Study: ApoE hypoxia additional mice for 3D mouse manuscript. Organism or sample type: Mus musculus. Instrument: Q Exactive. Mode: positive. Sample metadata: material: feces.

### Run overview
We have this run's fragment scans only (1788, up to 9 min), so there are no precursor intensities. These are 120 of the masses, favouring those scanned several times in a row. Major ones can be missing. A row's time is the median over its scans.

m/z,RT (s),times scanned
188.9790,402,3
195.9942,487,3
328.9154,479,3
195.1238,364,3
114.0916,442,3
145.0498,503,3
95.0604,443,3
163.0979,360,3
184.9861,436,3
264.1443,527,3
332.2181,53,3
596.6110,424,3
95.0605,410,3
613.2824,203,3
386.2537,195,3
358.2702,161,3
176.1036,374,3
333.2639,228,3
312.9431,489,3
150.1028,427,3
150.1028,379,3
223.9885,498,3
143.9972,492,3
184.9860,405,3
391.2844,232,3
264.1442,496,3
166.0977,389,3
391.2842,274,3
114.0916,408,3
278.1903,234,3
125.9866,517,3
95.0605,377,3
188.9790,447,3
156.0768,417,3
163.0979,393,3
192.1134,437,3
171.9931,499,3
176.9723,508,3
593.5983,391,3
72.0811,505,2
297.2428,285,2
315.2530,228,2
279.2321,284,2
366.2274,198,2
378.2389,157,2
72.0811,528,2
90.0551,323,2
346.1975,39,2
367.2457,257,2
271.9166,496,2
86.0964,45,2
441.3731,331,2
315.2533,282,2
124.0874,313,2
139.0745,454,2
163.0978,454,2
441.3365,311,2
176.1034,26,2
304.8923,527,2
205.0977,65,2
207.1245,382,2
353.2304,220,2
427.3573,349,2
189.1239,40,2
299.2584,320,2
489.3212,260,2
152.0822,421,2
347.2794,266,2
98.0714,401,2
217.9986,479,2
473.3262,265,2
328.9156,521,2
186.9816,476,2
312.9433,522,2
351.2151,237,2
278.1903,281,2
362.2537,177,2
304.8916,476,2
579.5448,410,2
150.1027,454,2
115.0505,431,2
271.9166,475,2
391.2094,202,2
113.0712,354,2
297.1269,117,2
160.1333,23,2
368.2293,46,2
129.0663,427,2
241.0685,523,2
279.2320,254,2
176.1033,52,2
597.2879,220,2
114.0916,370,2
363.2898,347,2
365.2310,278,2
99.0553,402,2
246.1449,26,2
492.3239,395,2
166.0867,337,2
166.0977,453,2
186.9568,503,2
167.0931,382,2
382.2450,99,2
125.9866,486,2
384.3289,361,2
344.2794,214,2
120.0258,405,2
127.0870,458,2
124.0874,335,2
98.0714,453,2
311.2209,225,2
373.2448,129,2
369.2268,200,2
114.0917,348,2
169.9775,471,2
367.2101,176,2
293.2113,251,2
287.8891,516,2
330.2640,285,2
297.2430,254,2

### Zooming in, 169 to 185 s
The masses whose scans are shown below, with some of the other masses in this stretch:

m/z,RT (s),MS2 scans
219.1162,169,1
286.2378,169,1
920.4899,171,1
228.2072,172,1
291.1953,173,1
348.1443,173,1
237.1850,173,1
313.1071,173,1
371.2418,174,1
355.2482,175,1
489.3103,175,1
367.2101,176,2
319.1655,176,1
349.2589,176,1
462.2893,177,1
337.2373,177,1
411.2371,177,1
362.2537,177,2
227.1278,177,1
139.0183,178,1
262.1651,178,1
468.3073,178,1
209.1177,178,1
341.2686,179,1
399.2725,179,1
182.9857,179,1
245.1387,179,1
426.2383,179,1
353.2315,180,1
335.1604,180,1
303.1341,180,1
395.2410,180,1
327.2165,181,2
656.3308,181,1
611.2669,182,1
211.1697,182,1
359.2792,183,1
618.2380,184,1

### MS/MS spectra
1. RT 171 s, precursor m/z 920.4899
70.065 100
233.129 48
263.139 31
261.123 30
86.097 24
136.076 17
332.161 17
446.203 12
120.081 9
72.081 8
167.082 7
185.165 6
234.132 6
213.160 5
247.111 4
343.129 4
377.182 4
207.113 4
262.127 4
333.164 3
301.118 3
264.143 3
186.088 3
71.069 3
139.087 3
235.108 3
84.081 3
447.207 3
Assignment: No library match. No confident formula. Fragments with one fitting formula: 167.082 C8H11N2O2+, 136.076 C8H10NO+, 120.081 C8H10N+, 86.097 C5H12N+, 72.081 C4H10N+, 70.065 C4H8N+.

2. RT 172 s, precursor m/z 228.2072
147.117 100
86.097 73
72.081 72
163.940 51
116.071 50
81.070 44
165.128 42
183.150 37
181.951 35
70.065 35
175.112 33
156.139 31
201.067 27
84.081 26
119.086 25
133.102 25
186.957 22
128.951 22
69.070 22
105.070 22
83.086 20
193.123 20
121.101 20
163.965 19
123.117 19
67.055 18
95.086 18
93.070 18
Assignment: Tentative composition C12H26N3O+. The call may need more than this one scan.
Peak formulas, by exact mass: 183.150 C10H19N2O+ (C2H7N lost) | 156.139 C9H18NO+ (C3H8N2 lost) | 123.117 C9H15+ | 121.101 C9H13+ | 119.086 C9H11+ | 105.070 C8H9+ | 95.086 C7H11+ | 93.070 C7H9+ | 86.097 C5H12N+ | 84.081 C5H10N+ | 83.086 C6H11+ | 81.070 C6H9+ | 72.081 C4H10N+ | 70.065 C4H8N+ | 69.070 C5H9+ | 67.055 C5H7+

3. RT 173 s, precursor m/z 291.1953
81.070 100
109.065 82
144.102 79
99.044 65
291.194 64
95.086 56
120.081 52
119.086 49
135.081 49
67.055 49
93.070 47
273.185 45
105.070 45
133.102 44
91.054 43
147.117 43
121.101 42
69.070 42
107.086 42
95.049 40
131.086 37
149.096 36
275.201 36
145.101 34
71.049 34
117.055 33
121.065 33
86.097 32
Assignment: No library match. No confident formula. Mass differences fit H2O to 273.185. Fragments with one fitting formula: 149.096 C10H13O+, 147.117 C11H15+, 145.101 C11H13+, 135.081 C9H11O+, 133.102 C10H13+, 131.086 C10H11+, 121.101 C9H13+, 121.065 C8H9O+, 119.086 C9H11+, 117.055 C5H9O3+, 109.065 C7H9O+, 107.086 C8H11+, 105.070 C8H9+, 99.044 C5H7O2+, 95.086 C7H11+, 95.049 C6H7O+, 93.070 C7H9+, 91.054 C7H7+, 86.097 C5H12N+, 81.070 C6H9+, 71.049 C4H7O+, 69.070 C5H9+, 67.055 C5H7+.

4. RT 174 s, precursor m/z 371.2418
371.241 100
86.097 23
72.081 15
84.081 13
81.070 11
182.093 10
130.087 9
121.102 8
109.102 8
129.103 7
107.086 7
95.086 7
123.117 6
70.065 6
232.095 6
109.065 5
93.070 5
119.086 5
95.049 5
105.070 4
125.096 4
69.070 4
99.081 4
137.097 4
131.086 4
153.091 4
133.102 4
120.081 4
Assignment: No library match. No confident formula. Fragments with one fitting formula: 137.097 C9H13O+, 133.102 C10H13+, 131.086 C10H11+, 130.087 C6H12NO2+, 129.103 C6H13N2O+, 125.096 C8H13O+, 123.117 C9H15+, 121.102 C9H13+, 120.081 C8H10N+, 119.086 C9H11+, 109.102 C8H13+, 109.065 C7H9O+, 107.086 C8H11+, 105.070 C8H9+, 99.081 C6H11O+, 95.086 C7H11+, 95.049 C6H7O+, 93.070 C7H9+, 86.097 C5H12N+, 84.081 C5H10N+, 81.070 C6H9+, 72.081 C4H10N+, 70.065 C4H8N+, 69.070 C5H9+.

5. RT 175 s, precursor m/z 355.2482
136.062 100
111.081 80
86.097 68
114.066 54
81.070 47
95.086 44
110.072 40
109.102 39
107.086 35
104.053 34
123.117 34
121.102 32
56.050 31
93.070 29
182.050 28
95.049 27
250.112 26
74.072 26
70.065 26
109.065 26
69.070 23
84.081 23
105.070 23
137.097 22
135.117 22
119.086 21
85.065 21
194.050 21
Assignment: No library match. No confident formula. Fragments with one fitting formula: 137.097 C9H13O+, 136.062 C5H6N5+, 135.117 C10H15+, 123.117 C9H15+, 121.102 C9H13+, 119.086 C9H11+, 114.066 C4H8N3O+, 111.081 C7H11O+, 110.072 C5H8N3+, 109.102 C8H13+, 109.065 C7H9O+, 107.086 C8H11+, 105.070 C8H9+, 95.086 C7H11+, 95.049 C6H7O+, 93.070 C7H9+, 86.097 C5H12N+, 85.065 C5H9O+, 84.081 C5H10N+, 81.070 C6H9+, 74.072 C2H8N3+, 70.065 C4H8N+, 69.070 C5H9+, 56.050 C3H6N+.

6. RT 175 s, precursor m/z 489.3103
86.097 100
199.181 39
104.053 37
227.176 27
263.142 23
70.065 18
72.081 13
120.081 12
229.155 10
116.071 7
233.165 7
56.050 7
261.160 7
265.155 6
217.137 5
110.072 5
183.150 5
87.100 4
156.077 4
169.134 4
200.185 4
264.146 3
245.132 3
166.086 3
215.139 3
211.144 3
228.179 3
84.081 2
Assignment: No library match. Candidate ion formulas, none certain: C23H45N4O5S+, score 0.10. Fragments with one fitting formula: 120.081 C8H10N+, 116.071 C5H10NO2+, 86.097 C5H12N+, 72.081 C4H10N+, 70.065 C4H8N+, 56.050 C3H6N+.

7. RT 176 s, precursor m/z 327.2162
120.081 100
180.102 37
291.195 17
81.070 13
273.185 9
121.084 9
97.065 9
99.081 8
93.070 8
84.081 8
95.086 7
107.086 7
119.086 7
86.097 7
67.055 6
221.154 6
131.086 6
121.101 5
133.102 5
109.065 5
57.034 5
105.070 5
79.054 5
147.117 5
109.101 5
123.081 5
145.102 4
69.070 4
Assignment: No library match. No confident formula. Mass differences fit 2 H2O to 291.195. Fragments with one fitting formula: 131.086 C10H11+, 121.101 C9H13+, 120.081 C8H10N+, 119.086 C9H11+, 107.086 C8H11+, 99.081 C6H11O+, 97.065 C6H9O+, 95.086 C7H11+, 93.070 C7H9+, 86.097 C5H12N+, 84.081 C5H10N+, 81.070 C6H9+, 67.055 C5H7+.

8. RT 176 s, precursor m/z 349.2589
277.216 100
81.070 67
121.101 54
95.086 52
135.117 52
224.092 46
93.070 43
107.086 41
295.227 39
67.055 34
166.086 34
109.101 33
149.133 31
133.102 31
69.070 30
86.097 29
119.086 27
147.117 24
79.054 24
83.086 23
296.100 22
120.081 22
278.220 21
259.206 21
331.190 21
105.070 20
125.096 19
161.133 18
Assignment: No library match. No confident formula. Mass differences fit 3 H2O to 295.227. Fragments with one fitting formula: 149.133 C11H17+, 147.117 C11H15+, 135.117 C10H15+, 133.102 C10H13+, 125.096 C8H13O+, 121.101 C9H13+, 120.081 C8H10N+, 119.086 C9H11+, 109.101 C8H13+, 107.086 C8H11+, 105.070 C8H9+, 95.086 C7H11+, 93.070 C7H9+, 86.097 C5H12N+, 83.086 C6H11+, 81.070 C6H9+, 79.054 C6H7+, 69.070 C5H9+, 67.055 C5H7+.

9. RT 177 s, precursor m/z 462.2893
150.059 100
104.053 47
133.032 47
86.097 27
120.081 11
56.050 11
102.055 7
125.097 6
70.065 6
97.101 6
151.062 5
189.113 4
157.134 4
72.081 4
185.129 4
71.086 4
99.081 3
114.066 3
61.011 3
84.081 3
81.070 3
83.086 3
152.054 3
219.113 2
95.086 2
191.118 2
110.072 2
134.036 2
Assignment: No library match. Candidate ion formulas, none certain: C23H44NO6S+, score 0.32. Fragments with one fitting formula: 125.097 C8H13O+, 120.081 C8H10N+, 102.055 C4H8NO2+, 97.101 C7H13+, 86.097 C5H12N+, 70.065 C4H8N+, 56.050 C3H6N+.

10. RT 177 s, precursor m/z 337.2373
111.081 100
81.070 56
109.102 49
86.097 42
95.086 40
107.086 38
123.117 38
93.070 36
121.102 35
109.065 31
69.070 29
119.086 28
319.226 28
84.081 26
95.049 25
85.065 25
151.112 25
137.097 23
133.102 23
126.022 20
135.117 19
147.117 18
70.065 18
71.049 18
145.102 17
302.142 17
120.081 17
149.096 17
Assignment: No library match. No confident formula. Mass differences fit H2O to 319.226. Fragments with one fitting formula: 151.112 C10H15O+, 149.096 C10H13O+, 147.117 C11H15+, 145.102 C11H13+, 137.097 C9H13O+, 135.117 C10H15+, 133.102 C10H13+, 123.117 C9H15+, 121.102 C9H13+, 120.081 C8H10N+, 119.086 C9H11+, 111.081 C7H11O+, 109.102 C8H13+, 109.065 C7H9O+, 107.086 C8H11+, 95.086 C7H11+, 95.049 C6H7O+, 93.070 C7H9+, 86.097 C5H12N+, 85.065 C5H9O+, 84.081 C5H10N+, 81.070 C6H9+, 71.049 C4H7O+, 70.065 C4H8N+, 69.070 C5H9+.

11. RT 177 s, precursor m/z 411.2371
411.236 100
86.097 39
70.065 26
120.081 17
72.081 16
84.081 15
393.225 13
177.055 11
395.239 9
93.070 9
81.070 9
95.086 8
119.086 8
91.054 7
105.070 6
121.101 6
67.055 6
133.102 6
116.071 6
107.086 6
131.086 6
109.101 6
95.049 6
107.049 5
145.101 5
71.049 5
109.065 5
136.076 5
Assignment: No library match. No confident formula. Fragments with one fitting formula: 145.101 C11H13+, 136.076 C8H10NO+, 133.102 C10H13+, 131.086 C10H11+, 121.101 C9H13+, 120.081 C8H10N+, 119.086 C9H11+, 116.071 C5H10NO2+, 109.101 C8H13+, 109.065 C7H9O+, 107.086 C8H11+, 107.049 C7H7O+, 105.070 C8H9+, 95.086 C7H11+, 95.049 C6H7O+, 93.070 C7H9+, 91.054 C7H7+, 86.097 C5H12N+, 84.081 C5H10N+, 81.070 C6H9+, 72.081 C4H10N+, 71.049 C4H7O+, 70.065 C4H8N+, 67.055 C5H7+.

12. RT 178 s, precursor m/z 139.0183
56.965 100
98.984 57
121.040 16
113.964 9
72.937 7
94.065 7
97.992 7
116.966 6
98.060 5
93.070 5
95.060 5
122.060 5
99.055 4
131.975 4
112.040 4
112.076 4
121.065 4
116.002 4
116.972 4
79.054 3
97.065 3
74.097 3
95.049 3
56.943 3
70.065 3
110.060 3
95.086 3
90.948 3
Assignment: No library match. No confident formula.

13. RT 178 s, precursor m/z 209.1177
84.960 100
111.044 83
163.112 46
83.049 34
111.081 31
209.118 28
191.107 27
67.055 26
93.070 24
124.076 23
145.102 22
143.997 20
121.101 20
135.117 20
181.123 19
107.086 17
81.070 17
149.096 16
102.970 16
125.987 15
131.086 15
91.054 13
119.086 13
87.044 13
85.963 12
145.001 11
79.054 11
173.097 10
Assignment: The ion is C12H17O3+. May be an in-source fragment.
Peak formulas, by exact mass: 209.118 C12H17O3+ (precursor) | 191.107 C12H15O2+ (H2O lost) | 181.123 C11H17O2+ (CO lost) | 173.097 C12H13O+ (2 H2O lost) | 163.112 C11H15O+ (CH2O2 lost) | 149.096 C10H13O+ (C2H4O2 lost) | 145.102 C11H13+ (CH2O2 + H2O lost) | 135.117 C10H15+ (C2H2O3 lost) | 131.086 C10H11+ (C2H6O3 lost) | 121.101 C9H13+ (C3H4O3 lost) | 119.086 C9H11+ (C3H6O3 lost) | 111.081 C7H11O+ (C5H6O2 lost) | 111.044 C6H7O2+ (C6H10O lost) | 107.086 C8H11+ | 93.070 C7H9+ | 91.054 C7H7+ | 87.044 C4H7O2+ | 83.049 C5H7O+ | 81.070 C6H9+ | 79.054 C6H7+ | 67.055 C5H7+

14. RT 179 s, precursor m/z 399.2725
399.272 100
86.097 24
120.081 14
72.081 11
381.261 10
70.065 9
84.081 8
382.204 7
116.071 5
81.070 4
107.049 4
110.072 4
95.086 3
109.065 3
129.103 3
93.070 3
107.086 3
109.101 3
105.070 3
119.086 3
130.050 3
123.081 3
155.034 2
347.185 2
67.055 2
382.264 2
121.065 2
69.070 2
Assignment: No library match. Candidate ion formulas, none certain: C18H35N6O4+, score 0.46. Fragments with one fitting formula: 155.034 C7H7O4+, 130.050 C5H8NO3+, 129.103 C6H13N2O+, 123.081 C8H11O+, 121.065 C8H9O+, 120.081 C8H10N+, 119.086 C9H11+, 116.071 C5H10NO2+, 110.072 C5H8N3+, 109.101 C8H13+, 109.065 C7H9O+, 107.086 C8H11+, 107.049 C7H7O+, 105.070 C8H9+, 95.086 C7H11+, 93.070 C7H9+, 86.097 C5H12N+, 84.081 C5H10N+, 81.070 C6H9+, 72.081 C4H10N+, 70.065 C4H8N+, 69.070 C5H9+, 67.055 C5H7+.

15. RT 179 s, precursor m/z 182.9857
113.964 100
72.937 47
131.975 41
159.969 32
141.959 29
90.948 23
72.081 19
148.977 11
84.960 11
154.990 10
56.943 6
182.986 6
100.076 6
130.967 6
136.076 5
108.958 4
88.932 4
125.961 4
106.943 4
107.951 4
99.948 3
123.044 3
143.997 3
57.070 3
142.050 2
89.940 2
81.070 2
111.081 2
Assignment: Likely inorganic or metal-containing ion.

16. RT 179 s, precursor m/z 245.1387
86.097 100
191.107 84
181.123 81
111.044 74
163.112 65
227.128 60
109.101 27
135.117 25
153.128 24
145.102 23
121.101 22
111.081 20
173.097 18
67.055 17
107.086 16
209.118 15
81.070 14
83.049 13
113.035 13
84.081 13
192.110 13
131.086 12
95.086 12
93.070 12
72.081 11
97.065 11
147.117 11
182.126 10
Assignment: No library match. No confident formula. Mass differences fit H2O to 227.128, 2 H2O to 209.118, 3 H2O to 191.107, CH2O2 + H2O to 181.123. Fragments with one fitting formula: 153.128 C10H17O+, 135.117 C10H15+, 121.101 C9H13+, 111.081 C7H11O+, 111.044 C6H7O2+, 109.101 C8H13+, 107.086 C8H11+, 97.065 C6H9O+, 95.086 C7H11+, 93.070 C7H9+, 86.097 C5H12N+, 84.081 C5H10N+, 83.049 C5H7O+, 81.070 C6H9+, 72.081 C4H10N+, 67.055 C5H7+.

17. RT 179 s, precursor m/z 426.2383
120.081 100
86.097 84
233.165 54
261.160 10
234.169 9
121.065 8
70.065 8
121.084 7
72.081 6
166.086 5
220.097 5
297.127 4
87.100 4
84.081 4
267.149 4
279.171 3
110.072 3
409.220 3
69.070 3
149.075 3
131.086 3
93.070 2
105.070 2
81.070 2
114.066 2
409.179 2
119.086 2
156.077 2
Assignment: C24H32N3O4+; most likely C24H31N3O4 as [M+H]+. No structure assigned. Class: Polypeptides.
Peak formulas, by exact mass: 297.127 C22H17O+ | 261.160 C15H21N2O2+ | 233.165 C14H21N2O+ | 220.097 C12H14NO3+ | 166.086 C9H12NO2+ | 121.065 C8H9O+ | 120.081 C8H10N+ | 86.097 C5H12N+ | 72.081 C4H10N+ | 70.065 C4H8N+
Candidates for C24H31N3O4 [M+H]+, with the chance of each: Ile-Phe-Phe, CCC(C)C(N)C(=O)NC(Cc1ccccc1)C(=O)NC(Cc1ccccc1)C(=O)O, p=0.13 | Leu-Phe-Phe, CC(C)CC(N)C(=O)NC(Cc1ccccc1)C(=O)NC(Cc1ccccc1)C(=O)O, p=0.11 | other, p=0.76

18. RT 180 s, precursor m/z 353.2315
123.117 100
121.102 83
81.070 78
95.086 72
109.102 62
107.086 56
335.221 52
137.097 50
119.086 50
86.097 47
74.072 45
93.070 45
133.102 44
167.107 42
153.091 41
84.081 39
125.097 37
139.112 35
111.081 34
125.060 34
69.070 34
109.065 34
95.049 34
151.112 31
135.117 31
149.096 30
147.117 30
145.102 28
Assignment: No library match. No confident formula. Mass differences fit H2O to 335.221. Fragments with one fitting formula: 151.112 C10H15O+, 149.096 C10H13O+, 147.117 C11H15+, 145.102 C11H13+, 139.112 C9H15O+, 137.097 C9H13O+, 135.117 C10H15+, 133.102 C10H13+, 125.097 C8H13O+, 125.060 C7H9O2+, 123.117 C9H15+, 121.102 C9H13+, 119.086 C9H11+, 111.081 C7H11O+, 109.102 C8H13+, 109.065 C7H9O+, 107.086 C8H11+, 95.086 C7H11+, 95.049 C6H7O+, 93.070 C7H9+, 86.097 C5H12N+, 84.081 C5H10N+, 81.070 C6H9+, 74.072 C2H8N3+, 69.070 C5H9+.

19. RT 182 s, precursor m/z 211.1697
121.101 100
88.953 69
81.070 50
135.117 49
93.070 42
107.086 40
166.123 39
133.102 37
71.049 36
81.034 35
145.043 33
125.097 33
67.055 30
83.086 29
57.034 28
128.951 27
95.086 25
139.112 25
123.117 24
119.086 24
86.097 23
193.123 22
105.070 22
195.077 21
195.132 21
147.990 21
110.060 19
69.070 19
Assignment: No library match. No confident formula. Fragments with one fitting formula: 166.123 C10H16NO+, 139.112 C9H15O+, 135.117 C10H15+, 125.097 C8H13O+, 123.117 C9H15+, 121.101 C9H13+, 107.086 C8H11+, 95.086 C7H11+, 93.070 C7H9+, 83.086 C6H11+, 81.070 C6H9+, 81.034 C5H5O+, 71.049 C4H7O+, 69.070 C5H9+, 67.055 C5H7+, 57.034 C3H5O+.

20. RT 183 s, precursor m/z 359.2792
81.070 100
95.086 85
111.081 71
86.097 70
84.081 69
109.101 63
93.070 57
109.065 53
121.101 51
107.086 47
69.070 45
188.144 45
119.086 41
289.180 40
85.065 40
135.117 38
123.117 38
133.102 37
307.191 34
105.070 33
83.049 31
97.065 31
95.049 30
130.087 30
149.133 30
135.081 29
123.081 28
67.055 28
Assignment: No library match. No confident formula. Fragments with one fitting formula: 149.133 C11H17+, 135.117 C10H15+, 135.081 C9H11O+, 133.102 C10H13+, 130.087 C6H12NO2+, 123.117 C9H15+, 123.081 C8H11O+, 121.101 C9H13+, 119.086 C9H11+, 111.081 C7H11O+, 109.101 C8H13+, 109.065 C7H9O+, 107.086 C8H11+, 105.070 C8H9+, 97.065 C6H9O+, 95.086 C7H11+, 95.049 C6H7O+, 93.070 C7H9+, 86.097 C5H12N+, 85.065 C5H9O+, 84.081 C5H10N+, 83.049 C5H7O+, 81.070 C6H9+, 69.070 C5H9+, 67.055 C5H7+.

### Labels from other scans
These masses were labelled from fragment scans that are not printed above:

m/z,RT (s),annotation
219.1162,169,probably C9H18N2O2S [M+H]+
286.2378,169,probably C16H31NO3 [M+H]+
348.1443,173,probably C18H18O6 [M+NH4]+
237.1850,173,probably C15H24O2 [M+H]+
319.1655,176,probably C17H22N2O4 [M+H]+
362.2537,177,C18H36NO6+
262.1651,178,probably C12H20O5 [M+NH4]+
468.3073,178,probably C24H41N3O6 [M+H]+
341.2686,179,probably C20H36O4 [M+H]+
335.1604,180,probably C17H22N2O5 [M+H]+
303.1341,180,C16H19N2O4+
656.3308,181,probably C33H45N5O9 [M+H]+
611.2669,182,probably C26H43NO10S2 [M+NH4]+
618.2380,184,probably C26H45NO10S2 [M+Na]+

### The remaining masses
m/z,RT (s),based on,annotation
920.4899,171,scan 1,no label
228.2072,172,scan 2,tentatively C12H26N3O+
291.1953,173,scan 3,no label
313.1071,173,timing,probably [M+H-H2O]+ of the molecule that gives 348.1443 (C18H18O6)
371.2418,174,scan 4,no label
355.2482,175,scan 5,no label
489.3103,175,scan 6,no label
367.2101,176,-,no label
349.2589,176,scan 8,no label
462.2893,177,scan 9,no label
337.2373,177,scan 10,no label
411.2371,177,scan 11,no label
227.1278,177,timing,probably [M+H-H2O]+ of the molecule that gives 262.1651 (C12H20O5)
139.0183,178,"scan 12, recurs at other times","no label (perhaps background, or a peak's tail)"
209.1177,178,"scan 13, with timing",probably [M+H-2H2O]+ of the molecule that gives 262.1651 (C12H20O5)
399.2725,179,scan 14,no label
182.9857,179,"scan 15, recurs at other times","probably an inorganic or metal-containing ion (perhaps background, or a peak's tail)"
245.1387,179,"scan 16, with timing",probably [M+H]+ of the molecule that gives 262.1651 (C12H20O5)
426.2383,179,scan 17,probably C24H31N3O4 [M+H]+
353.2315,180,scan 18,no label
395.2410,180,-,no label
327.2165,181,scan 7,no label
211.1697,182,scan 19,no label
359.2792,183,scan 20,no label

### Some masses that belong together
- At 173 s, 2 masses probably come from one molecule, C18H18O6: 348.1443 [M+NH4]+ and 313.1071 [M+H-H2O]+.
- At 178 s, 4 masses probably come from one molecule, C12H20O5: 262.1651 [M+NH4]+, 245.1387 [M+H]+, 227.1278 [M+H-H2O]+ and 209.1177 [M+H-2H2O]+.